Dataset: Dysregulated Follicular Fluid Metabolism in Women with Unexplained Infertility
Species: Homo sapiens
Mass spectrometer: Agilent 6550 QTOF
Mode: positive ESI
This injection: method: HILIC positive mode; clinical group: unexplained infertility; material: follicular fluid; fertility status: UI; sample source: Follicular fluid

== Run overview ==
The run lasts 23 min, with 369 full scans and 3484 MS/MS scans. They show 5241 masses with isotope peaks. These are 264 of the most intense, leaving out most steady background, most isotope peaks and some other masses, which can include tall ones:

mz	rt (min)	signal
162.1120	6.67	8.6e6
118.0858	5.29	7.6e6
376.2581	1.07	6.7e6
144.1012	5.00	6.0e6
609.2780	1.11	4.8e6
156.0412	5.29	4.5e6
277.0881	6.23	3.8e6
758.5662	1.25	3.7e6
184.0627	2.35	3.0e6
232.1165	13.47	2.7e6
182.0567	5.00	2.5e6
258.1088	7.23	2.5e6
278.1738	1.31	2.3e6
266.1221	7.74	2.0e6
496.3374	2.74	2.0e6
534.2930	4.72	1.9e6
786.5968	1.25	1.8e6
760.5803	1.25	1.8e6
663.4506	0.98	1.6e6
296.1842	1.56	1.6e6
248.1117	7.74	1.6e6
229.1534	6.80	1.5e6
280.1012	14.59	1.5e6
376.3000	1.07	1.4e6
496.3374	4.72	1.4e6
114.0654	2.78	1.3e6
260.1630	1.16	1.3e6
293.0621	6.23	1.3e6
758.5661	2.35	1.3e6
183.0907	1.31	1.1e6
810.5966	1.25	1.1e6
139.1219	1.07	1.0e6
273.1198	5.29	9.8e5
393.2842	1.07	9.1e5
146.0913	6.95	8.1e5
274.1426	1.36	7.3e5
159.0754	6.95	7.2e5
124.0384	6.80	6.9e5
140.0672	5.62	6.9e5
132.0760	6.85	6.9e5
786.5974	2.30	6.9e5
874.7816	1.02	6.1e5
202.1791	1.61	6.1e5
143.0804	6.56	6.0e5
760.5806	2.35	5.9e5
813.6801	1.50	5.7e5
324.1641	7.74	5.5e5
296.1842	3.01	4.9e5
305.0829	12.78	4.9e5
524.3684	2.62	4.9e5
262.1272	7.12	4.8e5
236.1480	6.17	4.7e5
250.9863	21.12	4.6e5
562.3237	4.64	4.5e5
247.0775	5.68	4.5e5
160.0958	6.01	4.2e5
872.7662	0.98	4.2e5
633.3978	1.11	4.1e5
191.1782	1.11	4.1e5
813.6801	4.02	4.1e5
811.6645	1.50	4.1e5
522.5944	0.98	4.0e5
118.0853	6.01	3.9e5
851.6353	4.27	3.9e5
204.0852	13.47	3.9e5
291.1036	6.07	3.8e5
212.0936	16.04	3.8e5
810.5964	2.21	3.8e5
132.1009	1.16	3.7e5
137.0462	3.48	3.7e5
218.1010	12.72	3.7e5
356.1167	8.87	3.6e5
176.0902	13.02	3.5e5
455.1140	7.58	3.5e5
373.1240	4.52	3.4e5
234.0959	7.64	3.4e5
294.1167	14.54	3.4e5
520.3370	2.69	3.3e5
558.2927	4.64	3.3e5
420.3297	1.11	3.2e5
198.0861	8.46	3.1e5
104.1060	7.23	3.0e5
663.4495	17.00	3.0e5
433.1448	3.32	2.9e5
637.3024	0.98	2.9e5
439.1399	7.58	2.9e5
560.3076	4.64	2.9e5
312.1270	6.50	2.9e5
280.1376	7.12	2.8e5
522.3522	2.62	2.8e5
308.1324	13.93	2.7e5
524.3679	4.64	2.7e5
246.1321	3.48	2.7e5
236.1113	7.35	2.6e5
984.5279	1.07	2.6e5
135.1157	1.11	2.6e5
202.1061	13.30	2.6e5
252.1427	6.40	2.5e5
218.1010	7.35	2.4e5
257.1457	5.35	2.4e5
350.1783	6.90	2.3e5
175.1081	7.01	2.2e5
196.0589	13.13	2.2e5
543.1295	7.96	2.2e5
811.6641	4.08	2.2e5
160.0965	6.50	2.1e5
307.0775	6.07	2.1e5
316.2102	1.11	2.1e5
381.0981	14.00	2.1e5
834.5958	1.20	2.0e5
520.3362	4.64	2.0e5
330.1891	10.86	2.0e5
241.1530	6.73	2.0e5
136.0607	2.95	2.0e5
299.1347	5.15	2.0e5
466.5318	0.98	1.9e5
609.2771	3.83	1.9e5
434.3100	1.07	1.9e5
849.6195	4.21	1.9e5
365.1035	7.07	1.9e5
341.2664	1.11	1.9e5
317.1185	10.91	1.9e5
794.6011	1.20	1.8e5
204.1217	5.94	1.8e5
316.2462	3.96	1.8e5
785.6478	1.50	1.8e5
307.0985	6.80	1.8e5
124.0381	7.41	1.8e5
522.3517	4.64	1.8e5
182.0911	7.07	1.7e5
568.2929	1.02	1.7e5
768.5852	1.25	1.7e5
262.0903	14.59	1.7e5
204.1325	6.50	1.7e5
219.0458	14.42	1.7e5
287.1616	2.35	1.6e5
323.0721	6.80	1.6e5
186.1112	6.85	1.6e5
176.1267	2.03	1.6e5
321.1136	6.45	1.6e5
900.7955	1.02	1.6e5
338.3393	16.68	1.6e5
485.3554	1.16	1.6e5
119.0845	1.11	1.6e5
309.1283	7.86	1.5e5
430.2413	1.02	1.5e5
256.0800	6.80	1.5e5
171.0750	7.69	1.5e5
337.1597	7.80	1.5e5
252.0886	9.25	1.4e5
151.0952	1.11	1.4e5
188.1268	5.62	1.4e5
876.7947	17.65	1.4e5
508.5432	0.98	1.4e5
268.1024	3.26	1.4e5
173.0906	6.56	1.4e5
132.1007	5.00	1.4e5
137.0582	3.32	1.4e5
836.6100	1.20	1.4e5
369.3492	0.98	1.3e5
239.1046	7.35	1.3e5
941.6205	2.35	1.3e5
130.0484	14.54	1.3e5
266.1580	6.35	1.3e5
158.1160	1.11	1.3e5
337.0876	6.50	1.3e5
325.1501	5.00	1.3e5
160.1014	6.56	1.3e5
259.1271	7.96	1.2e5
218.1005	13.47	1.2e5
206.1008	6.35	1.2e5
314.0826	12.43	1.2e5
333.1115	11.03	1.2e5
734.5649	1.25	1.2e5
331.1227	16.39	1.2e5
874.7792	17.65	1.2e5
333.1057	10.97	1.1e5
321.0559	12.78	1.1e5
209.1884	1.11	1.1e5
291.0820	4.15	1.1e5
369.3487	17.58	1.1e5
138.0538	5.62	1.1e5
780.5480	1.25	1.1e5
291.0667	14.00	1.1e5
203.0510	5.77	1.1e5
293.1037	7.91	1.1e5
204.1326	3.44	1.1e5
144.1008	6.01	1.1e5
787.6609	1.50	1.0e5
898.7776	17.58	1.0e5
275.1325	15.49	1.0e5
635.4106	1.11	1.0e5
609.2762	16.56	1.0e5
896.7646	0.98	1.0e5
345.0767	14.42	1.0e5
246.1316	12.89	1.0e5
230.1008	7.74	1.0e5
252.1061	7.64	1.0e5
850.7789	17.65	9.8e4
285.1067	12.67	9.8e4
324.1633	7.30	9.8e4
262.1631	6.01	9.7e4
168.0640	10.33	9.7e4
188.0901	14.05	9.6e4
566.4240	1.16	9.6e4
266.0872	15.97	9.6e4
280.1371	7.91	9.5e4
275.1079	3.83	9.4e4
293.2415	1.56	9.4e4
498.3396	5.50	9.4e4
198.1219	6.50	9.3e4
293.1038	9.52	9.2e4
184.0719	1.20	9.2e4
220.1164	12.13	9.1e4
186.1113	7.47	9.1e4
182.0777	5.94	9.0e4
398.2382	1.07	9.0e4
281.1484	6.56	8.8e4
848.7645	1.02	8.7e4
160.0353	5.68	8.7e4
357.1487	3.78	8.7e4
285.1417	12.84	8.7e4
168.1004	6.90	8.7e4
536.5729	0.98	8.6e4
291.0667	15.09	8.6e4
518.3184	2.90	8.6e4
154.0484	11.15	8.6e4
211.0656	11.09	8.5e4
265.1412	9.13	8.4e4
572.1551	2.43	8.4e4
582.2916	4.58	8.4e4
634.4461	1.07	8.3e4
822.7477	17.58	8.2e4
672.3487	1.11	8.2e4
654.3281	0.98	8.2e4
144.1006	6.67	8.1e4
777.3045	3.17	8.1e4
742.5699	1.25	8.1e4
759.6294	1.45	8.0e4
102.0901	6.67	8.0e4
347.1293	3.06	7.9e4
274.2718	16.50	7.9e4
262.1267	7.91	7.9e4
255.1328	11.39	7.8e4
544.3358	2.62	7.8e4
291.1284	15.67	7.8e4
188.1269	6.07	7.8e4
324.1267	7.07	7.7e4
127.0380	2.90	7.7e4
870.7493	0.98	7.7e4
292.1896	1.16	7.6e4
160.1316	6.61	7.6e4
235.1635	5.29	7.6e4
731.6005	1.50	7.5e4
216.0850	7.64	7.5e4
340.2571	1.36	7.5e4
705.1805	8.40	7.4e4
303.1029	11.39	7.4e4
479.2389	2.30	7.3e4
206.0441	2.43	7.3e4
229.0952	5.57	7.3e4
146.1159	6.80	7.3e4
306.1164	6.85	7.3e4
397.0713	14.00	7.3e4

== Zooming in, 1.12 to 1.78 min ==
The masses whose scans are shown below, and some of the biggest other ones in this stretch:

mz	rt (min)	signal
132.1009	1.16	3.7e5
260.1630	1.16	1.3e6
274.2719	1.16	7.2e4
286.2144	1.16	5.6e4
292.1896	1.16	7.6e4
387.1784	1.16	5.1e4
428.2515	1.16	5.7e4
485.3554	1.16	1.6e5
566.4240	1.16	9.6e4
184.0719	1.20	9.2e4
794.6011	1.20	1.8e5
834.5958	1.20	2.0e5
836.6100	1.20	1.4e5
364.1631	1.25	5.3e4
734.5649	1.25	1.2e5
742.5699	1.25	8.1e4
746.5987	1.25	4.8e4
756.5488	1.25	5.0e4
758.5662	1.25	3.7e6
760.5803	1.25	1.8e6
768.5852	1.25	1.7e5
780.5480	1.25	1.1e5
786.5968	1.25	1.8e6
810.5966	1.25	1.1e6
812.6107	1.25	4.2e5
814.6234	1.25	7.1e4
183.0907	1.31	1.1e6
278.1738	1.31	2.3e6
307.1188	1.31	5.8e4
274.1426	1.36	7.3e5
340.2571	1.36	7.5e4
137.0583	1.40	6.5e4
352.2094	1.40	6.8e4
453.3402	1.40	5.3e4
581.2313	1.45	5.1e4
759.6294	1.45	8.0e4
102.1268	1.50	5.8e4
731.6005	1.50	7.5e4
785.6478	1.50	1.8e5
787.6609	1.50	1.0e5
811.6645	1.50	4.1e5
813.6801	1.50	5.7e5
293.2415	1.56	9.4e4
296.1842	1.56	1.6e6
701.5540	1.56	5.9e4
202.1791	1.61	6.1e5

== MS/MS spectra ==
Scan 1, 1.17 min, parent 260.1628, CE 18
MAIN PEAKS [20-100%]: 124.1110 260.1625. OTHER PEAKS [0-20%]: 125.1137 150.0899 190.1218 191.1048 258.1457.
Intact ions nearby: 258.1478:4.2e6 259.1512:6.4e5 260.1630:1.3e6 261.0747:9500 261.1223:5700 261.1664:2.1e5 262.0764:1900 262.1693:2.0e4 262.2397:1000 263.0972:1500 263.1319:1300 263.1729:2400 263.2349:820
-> Ion formula C16H22NO2+; adduct and structure open. (p = 0.98).
Peak assignments: m/z 124.1110 C8H14N+ loss of C8H8O2; m/z 260.1625 precursor
Ranked candidates for C16H21NO2 [M+H]+: grandisine D, CC1CC=CC(=O)C1C(=O)C1=CCCN2CCCC12 (0.10); (8-methyl-8-azabicyclo[3.2.1]octan-3-yl) 4-methylbenzoate, Cc1ccc(C(=O)OC2CC3CCC(C2)N3C)cc1 (0.03); not listed (0.87)

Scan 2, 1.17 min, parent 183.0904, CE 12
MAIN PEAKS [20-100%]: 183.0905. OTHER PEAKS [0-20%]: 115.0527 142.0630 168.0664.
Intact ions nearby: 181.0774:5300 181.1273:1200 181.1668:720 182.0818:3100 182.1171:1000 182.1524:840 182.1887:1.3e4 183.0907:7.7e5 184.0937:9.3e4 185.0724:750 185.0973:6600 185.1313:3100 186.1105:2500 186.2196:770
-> [M+H]+ of C12H10N2: Harman, Cc1nccc2c1[nH]c1ccccc12. (p = 0.92). Likely class: Harmala alkaloids.
Peak assignments: m/z 115.0527 C9H7+ loss of C3H4N2; m/z 142.0630 C10H8N+ loss of C2H3N; m/z 168.0664 C11H8N2+•; m/z 183.0905 precursor
Ranked candidates for C12H10N2 [M+H]+: Harman, Cc1nccc2c1[nH]c1ccccc12 (0.92); not listed (0.08)

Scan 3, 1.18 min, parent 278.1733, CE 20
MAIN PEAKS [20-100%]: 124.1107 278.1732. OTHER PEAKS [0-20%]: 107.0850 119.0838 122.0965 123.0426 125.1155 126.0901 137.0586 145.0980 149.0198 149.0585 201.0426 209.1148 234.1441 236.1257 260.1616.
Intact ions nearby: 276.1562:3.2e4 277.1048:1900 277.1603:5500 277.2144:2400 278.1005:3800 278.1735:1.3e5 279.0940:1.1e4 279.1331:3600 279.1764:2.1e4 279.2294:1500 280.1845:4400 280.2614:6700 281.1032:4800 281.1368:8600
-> C16H24NO3+; most likely C16H23NO3 as [M+H]+. No structure assigned. (p = 0.70).
Peak assignments: m/z 124.1107 C8H14N+ loss of C8H10O3; m/z 126.0901 C7H12NO+ loss of C9H12O2; m/z 137.0586 C8H9O2+ loss of C8H15NO; m/z 209.1148 C12H17O3+ loss of C4H7N; m/z 236.1257 C13H18NO3+ loss of C3H6; m/z 278.1732 precursor

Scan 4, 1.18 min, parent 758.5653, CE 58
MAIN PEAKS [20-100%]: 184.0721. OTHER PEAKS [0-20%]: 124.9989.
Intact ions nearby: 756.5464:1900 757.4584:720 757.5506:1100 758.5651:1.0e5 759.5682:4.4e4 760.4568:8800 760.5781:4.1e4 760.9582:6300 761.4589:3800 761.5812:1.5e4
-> Likely the lipid PC 34:2 (C42H80NO8P, [M+H]+). (p = 0.82).
Peak assignments: m/z 124.9989 C2H6O4P+; m/z 184.0721 C5H15NO4P+

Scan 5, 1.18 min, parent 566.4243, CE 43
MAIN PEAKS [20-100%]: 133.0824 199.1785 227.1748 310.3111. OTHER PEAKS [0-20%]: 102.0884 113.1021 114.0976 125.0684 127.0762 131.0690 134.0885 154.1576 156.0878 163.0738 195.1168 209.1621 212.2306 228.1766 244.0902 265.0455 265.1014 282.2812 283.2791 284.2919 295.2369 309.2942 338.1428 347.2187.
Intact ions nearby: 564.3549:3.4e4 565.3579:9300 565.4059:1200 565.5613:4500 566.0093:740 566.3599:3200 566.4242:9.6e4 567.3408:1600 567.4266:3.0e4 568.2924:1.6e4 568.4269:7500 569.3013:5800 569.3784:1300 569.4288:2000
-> Best ion formula, uncertain: C30H56N5O5+. This spectrum alone may not be enough to confirm it.

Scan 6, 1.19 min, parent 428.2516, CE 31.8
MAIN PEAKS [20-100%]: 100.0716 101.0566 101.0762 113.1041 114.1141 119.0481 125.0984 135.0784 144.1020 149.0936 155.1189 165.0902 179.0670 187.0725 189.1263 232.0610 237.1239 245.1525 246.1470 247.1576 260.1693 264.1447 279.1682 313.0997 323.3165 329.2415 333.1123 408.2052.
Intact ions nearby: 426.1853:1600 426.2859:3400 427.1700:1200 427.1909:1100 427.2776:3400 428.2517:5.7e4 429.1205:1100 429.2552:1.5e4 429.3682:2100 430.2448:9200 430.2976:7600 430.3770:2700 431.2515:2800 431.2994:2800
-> Ranked ion formulas (unconfirmed): C24H34N3O4+, score 0.20.

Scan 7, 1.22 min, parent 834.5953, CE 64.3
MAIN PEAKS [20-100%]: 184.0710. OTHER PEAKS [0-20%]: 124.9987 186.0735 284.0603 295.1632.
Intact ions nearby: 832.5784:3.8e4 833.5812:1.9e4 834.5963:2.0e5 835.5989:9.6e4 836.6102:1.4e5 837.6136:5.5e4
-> [M+H]+ of PC 40:6, C48H84NO8P. (p = 0.96).
Peak assignments: m/z 124.9987 C2H6O4P+; m/z 184.0710 C5H15NO4P+

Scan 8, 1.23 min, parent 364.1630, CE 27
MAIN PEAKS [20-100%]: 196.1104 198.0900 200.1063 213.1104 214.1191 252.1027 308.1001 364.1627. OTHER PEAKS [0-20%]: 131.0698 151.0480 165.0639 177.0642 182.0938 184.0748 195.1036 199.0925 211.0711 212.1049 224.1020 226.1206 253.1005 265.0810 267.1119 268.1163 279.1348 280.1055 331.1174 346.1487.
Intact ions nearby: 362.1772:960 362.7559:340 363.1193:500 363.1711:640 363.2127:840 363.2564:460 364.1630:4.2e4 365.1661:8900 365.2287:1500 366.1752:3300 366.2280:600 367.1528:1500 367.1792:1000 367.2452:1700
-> Likely Austamide, CC1(C)C=CN2C(=O)C3=CCCN3C(=O)C2CC12Nc1ccccc1C2=O or a close isomer (C21H21N3O3, [M+H]+). (p = 0.82).
Peak assignments: m/z 131.0698 C6H11O3+; m/z 151.0480 C7H7N2O2+; m/z 165.0639 C8H9N2O2+ loss of C13H13NO; m/z 177.0642 C9H9N2O2+ loss of C12H13NO; m/z 182.0938 C13H12N+ loss of C8H10N2O3; m/z 184.0748 C12H10NO+ loss of C9H12N2O2; m/z 196.1104 C14H14N+ loss of C7H8N2O3; m/z 198.0900 C13H12NO+ loss of C8H10N2O2; m/z 211.0711 C12H9N3O+•; m/z 212.1049 C14H14NO+ loss of C7H8N2O2; m/z 226.1206 C15H16NO+ loss of C6H6N2O2; m/z 279.1348 C19H19O2+ loss of C2H3N3O; m/z 280.1055 C16H14N3O2+ loss of C5H8O; m/z 308.1001 C17H14N3O3+ loss of C4H8; m/z 364.1627 precursor
Ranked candidates for C21H21N3O3 [M+H]+: Austamide, CC1(C)C=CN2C(=O)C3=CCCN3C(=O)C2CC12Nc1ccccc1C2=O (0.32); CC(C)=CC1N2C(=O)C3=CCCN3C(=O)C2CC12C(=O)Nc1ccccc12 (0.17); CC1(C)C=CN2C(=O)C3=CCCN3C(=O)C2CC2(O)C1=Nc1ccccc12 (0.14); not listed (0.37)

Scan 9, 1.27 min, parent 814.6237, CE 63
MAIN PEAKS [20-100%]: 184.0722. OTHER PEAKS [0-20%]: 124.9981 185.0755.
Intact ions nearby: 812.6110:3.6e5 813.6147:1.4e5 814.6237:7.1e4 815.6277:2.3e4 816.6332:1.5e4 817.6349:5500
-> Fragments are those of a phosphatidylcholine. Mass fits PC 38:2, C46H88NO8P, as [M+H]+. Sum composition; the individual chains are not resolved.
Peak assignments: m/z 124.9981 C2H6O4P+; m/z 184.0722 C5H15NO4P+

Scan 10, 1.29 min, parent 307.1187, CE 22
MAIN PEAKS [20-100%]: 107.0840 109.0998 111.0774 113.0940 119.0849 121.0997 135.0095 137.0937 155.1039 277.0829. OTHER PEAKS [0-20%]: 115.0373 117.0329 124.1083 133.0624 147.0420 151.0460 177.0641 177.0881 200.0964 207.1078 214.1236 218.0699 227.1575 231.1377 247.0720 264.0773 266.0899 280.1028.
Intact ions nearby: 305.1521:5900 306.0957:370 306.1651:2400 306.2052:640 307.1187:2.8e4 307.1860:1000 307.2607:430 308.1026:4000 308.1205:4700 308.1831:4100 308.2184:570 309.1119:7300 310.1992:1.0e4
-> Small ions: 121.0997 C9H13+, 109.0998 C8H13+, 107.0840 C8H11+.

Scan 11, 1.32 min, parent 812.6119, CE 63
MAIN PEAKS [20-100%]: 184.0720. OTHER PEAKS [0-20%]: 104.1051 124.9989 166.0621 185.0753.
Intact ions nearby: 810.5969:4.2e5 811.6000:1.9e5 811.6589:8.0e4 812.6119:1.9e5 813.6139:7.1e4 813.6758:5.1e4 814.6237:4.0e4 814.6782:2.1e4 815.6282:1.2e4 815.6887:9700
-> PC 38:3, C46H86NO8P, [M+H]+; phosphatidylcholine by its class-specific fragments.
Peak assignments: m/z 124.9989 C2H6O4P+; m/z 184.0720 C5H15NO4P+

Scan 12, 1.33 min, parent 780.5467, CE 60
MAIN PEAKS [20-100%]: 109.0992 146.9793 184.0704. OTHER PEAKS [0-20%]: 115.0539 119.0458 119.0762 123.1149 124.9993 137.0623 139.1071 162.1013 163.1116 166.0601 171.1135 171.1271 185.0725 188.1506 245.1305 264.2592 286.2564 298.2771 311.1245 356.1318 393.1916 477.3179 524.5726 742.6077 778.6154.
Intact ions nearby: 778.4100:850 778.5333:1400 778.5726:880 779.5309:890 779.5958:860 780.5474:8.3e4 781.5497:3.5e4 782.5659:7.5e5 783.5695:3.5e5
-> Comes out with scan 4, and the two masses fit one molecule, C42H80NO8P, as [M+H]+ there and [M+Na]+ here. The ion is then C42H80NNaO8P+.
Peak assignments: m/z 109.0992 C8H13+; m/z 115.0539 C9H7+; m/z 123.1149 C9H15+; m/z 139.1071 C7H16NaO+; m/z 245.1305 C19H17+; m/z 311.1245 C19H19O4+; m/z 524.5726 C35H74NO+

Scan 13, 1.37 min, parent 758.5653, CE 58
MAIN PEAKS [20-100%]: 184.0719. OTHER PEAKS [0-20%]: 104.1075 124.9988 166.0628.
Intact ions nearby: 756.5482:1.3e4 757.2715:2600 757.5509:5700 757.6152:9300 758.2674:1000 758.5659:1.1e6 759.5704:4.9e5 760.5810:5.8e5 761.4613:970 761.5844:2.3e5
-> C42H81NO8P+; most likely C42H80NO8P as [M+H]+. No structure assigned. (p = 0.99).
Peak assignments: m/z 124.9988 C2H6O4P+; m/z 184.0719 C5H15NO4P+

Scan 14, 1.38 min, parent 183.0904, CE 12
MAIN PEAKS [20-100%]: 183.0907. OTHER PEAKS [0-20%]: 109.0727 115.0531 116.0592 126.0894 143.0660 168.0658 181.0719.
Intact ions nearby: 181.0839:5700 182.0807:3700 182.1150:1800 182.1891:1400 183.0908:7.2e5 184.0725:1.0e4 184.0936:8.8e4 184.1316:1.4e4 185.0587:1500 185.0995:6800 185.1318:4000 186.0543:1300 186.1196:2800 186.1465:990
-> Tentatively Harman, Cc1nccc2c1[nH]c1ccccc12 (C12H10N2, [M+H]+).

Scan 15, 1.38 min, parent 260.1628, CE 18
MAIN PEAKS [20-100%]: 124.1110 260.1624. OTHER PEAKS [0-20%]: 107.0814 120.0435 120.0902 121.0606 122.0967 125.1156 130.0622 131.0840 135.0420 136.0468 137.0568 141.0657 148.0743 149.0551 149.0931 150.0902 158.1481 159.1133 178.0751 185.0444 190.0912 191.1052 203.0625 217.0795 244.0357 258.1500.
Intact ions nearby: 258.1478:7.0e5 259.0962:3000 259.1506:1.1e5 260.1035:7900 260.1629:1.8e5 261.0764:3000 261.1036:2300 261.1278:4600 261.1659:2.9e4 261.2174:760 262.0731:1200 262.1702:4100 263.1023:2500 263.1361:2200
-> Ion formula C16H22NO2+; adduct and structure open. (p = 0.96).
Peak assignments: m/z 124.1110 C8H14N+ loss of C8H8O2; m/z 131.0840 C10H11+ loss of C6H11NO2; m/z 135.0420 C8H7O2+ loss of C8H15N; m/z 150.0902 C9H12NO+ loss of C7H10O; m/z 191.1052 C12H15O2+ loss of C4H7N; m/z 260.1624 precursor

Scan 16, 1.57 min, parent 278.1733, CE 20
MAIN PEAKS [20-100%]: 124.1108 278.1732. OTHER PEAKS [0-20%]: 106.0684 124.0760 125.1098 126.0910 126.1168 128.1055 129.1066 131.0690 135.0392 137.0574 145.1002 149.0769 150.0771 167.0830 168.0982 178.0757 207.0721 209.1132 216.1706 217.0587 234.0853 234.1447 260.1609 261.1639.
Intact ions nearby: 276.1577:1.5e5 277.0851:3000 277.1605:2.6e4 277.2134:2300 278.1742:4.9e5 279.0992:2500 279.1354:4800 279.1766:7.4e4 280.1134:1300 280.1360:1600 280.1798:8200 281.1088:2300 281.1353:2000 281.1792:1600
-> Best ion formula, uncertain: C16H24NO3+. This ion alone may not settle the call. (p = 0.75).
Peak assignments: m/z 124.1108 C8H14N+ loss of C8H10O3; m/z 126.0910 C7H12NO+ loss of C9H12O2; m/z 128.1055 C7H14NO+ loss of C9H10O2; m/z 137.0574 C8H9O2+ loss of C8H15NO; m/z 145.1002 C11H13+ loss of C5H11NO3; m/z 278.1732 precursor

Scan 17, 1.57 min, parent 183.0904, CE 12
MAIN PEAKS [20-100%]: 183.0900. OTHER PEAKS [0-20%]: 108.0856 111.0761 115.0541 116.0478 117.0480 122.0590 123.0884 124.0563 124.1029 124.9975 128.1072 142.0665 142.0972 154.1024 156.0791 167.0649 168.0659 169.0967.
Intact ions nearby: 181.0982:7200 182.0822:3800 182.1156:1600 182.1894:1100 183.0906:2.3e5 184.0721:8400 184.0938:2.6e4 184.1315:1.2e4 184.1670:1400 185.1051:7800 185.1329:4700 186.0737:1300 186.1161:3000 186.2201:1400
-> Ion formula C12H11N2+; adduct and structure open. A better scan would help confirm this.

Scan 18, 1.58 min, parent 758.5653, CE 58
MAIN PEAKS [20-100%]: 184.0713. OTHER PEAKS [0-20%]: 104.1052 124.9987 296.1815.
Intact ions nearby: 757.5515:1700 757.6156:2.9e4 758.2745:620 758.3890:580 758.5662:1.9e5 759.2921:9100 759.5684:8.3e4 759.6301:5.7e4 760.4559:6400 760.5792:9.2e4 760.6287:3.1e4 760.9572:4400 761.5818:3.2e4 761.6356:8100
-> Lipid: PC 34:2 (C42H80NO8P, [M+H]+). Sum composition; the individual chains are not resolved.
Peak assignments: m/z 124.9987 C2H6O4P+; m/z 184.0713 C5H15NO4P+

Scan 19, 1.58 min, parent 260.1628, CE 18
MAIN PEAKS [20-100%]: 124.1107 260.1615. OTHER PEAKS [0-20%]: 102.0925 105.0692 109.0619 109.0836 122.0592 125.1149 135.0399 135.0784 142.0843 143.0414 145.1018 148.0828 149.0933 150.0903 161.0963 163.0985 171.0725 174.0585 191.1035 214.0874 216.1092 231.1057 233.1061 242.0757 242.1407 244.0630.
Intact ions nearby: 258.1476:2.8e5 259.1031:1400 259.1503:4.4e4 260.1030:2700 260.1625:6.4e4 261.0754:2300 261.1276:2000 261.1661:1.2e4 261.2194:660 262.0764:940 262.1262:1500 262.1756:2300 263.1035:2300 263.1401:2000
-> Best ion formula, uncertain: C16H22NO2+. (p = 0.83).
Peak assignments: m/z 124.1107 C8H14N+ loss of C8H8O2; m/z 135.0784 C9H11O+ loss of C7H11NO; m/z 150.0903 C9H12NO+ loss of C7H10O; m/z 260.1615 precursor

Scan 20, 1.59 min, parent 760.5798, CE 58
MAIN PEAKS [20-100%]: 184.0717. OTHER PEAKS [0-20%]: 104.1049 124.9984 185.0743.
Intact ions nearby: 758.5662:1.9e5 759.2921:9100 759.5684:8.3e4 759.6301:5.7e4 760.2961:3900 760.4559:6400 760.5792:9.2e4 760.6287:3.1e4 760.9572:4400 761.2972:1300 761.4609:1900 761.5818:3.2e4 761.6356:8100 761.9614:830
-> [M+H]+ of PC 34:1, C42H82NO8P (rule-based lipid annotation). Sum composition; the individual chains are not resolved.
Peak assignments: m/z 124.9984 C2H6O4P+; m/z 184.0717 C5H15NO4P+

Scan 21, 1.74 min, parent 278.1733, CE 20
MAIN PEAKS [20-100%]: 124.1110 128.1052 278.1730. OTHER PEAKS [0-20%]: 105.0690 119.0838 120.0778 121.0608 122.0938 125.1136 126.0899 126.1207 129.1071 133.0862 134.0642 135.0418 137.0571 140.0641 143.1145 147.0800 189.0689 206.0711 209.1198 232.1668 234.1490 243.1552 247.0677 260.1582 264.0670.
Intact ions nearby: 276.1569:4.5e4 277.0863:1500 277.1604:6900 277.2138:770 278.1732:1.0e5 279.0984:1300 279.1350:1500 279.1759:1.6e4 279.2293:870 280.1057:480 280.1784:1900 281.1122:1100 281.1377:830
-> Best ion formula, uncertain: C16H24NO3+. A better scan would help confirm this. (p = 0.80).
Peak assignments: m/z 105.0690 C8H9+ loss of C8H15NO3; m/z 124.1110 C8H14N+ loss of C8H10O3; m/z 126.0899 C7H12NO+ loss of C9H12O2; m/z 128.1052 C7H14NO+ loss of C9H10O2; m/z 135.0418 C8H7O2+ loss of C8H17NO; m/z 232.1668 C15H22NO+ loss of CH2O2; m/z 278.1730 precursor

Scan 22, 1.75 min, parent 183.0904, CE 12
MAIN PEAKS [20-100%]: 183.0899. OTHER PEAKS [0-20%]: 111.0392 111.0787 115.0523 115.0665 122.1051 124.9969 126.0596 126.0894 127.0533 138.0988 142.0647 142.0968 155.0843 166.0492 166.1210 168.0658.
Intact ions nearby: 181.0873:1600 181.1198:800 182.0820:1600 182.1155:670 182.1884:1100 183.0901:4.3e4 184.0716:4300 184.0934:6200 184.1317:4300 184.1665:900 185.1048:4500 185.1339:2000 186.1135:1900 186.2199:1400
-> Ion formula C12H11N2+; adduct and structure open.

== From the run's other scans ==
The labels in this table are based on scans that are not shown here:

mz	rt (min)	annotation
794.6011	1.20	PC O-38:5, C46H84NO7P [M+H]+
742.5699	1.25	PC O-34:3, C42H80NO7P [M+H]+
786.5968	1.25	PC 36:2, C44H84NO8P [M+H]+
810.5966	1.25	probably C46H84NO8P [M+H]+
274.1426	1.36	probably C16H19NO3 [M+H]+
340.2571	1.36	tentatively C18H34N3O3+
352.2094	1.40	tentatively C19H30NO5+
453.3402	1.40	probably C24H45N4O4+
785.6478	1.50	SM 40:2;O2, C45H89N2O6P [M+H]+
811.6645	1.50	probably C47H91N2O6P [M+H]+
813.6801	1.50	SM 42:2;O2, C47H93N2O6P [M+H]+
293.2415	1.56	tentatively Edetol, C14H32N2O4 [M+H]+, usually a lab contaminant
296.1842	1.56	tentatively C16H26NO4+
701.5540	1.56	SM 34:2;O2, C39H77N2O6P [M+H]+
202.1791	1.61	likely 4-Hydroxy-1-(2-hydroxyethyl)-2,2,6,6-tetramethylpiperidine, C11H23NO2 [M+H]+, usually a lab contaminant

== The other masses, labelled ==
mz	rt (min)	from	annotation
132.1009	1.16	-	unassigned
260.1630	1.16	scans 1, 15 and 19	C16H22NO2+
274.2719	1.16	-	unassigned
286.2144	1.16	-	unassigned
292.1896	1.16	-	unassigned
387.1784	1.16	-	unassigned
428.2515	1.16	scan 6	unassigned
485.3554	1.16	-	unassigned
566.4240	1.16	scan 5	tentatively C30H56N5O5+
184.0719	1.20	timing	probably an in-source fragment of the molecule that gives 758.5662 (likely PC 34:2)
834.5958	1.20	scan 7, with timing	PC 40:6, C48H84NO8P [M+H]+, though it may just be [M+Na]+ of the molecule that gives 812.6107 (PC 38:3)
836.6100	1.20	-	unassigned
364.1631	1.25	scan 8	likely Austamide or an isomer, C21H21N3O3 [M+H]+
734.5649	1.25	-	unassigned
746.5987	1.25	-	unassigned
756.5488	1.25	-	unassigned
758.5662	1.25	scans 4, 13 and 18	likely PC 34:2, C42H80NO8P [M+H]+
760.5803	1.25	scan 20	PC 34:1, C42H82NO8P [M+H]+
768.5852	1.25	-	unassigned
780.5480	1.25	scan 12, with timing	probably [M+Na]+ of the molecule that gives 758.5662 (likely PC 34:2)
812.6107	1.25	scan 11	PC 38:3, C46H86NO8P [M+H]+
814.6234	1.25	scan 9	PC 38:2, C46H88NO8P [M+H]+
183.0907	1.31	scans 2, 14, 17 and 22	Harman, C12H10N2 [M+H]+
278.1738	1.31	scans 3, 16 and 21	probably C16H23NO3 [M+H]+
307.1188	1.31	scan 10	unassigned
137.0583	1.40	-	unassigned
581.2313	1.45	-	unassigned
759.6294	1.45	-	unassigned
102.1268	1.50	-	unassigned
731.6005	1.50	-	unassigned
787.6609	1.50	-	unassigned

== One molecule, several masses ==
- At 1.25 min, 3 masses probably come from one molecule, likely PC 34:2 (C42H80NO8P): 758.5662 [M+H]+, 780.5480 [M+Na]+ and 184.0719 fragment.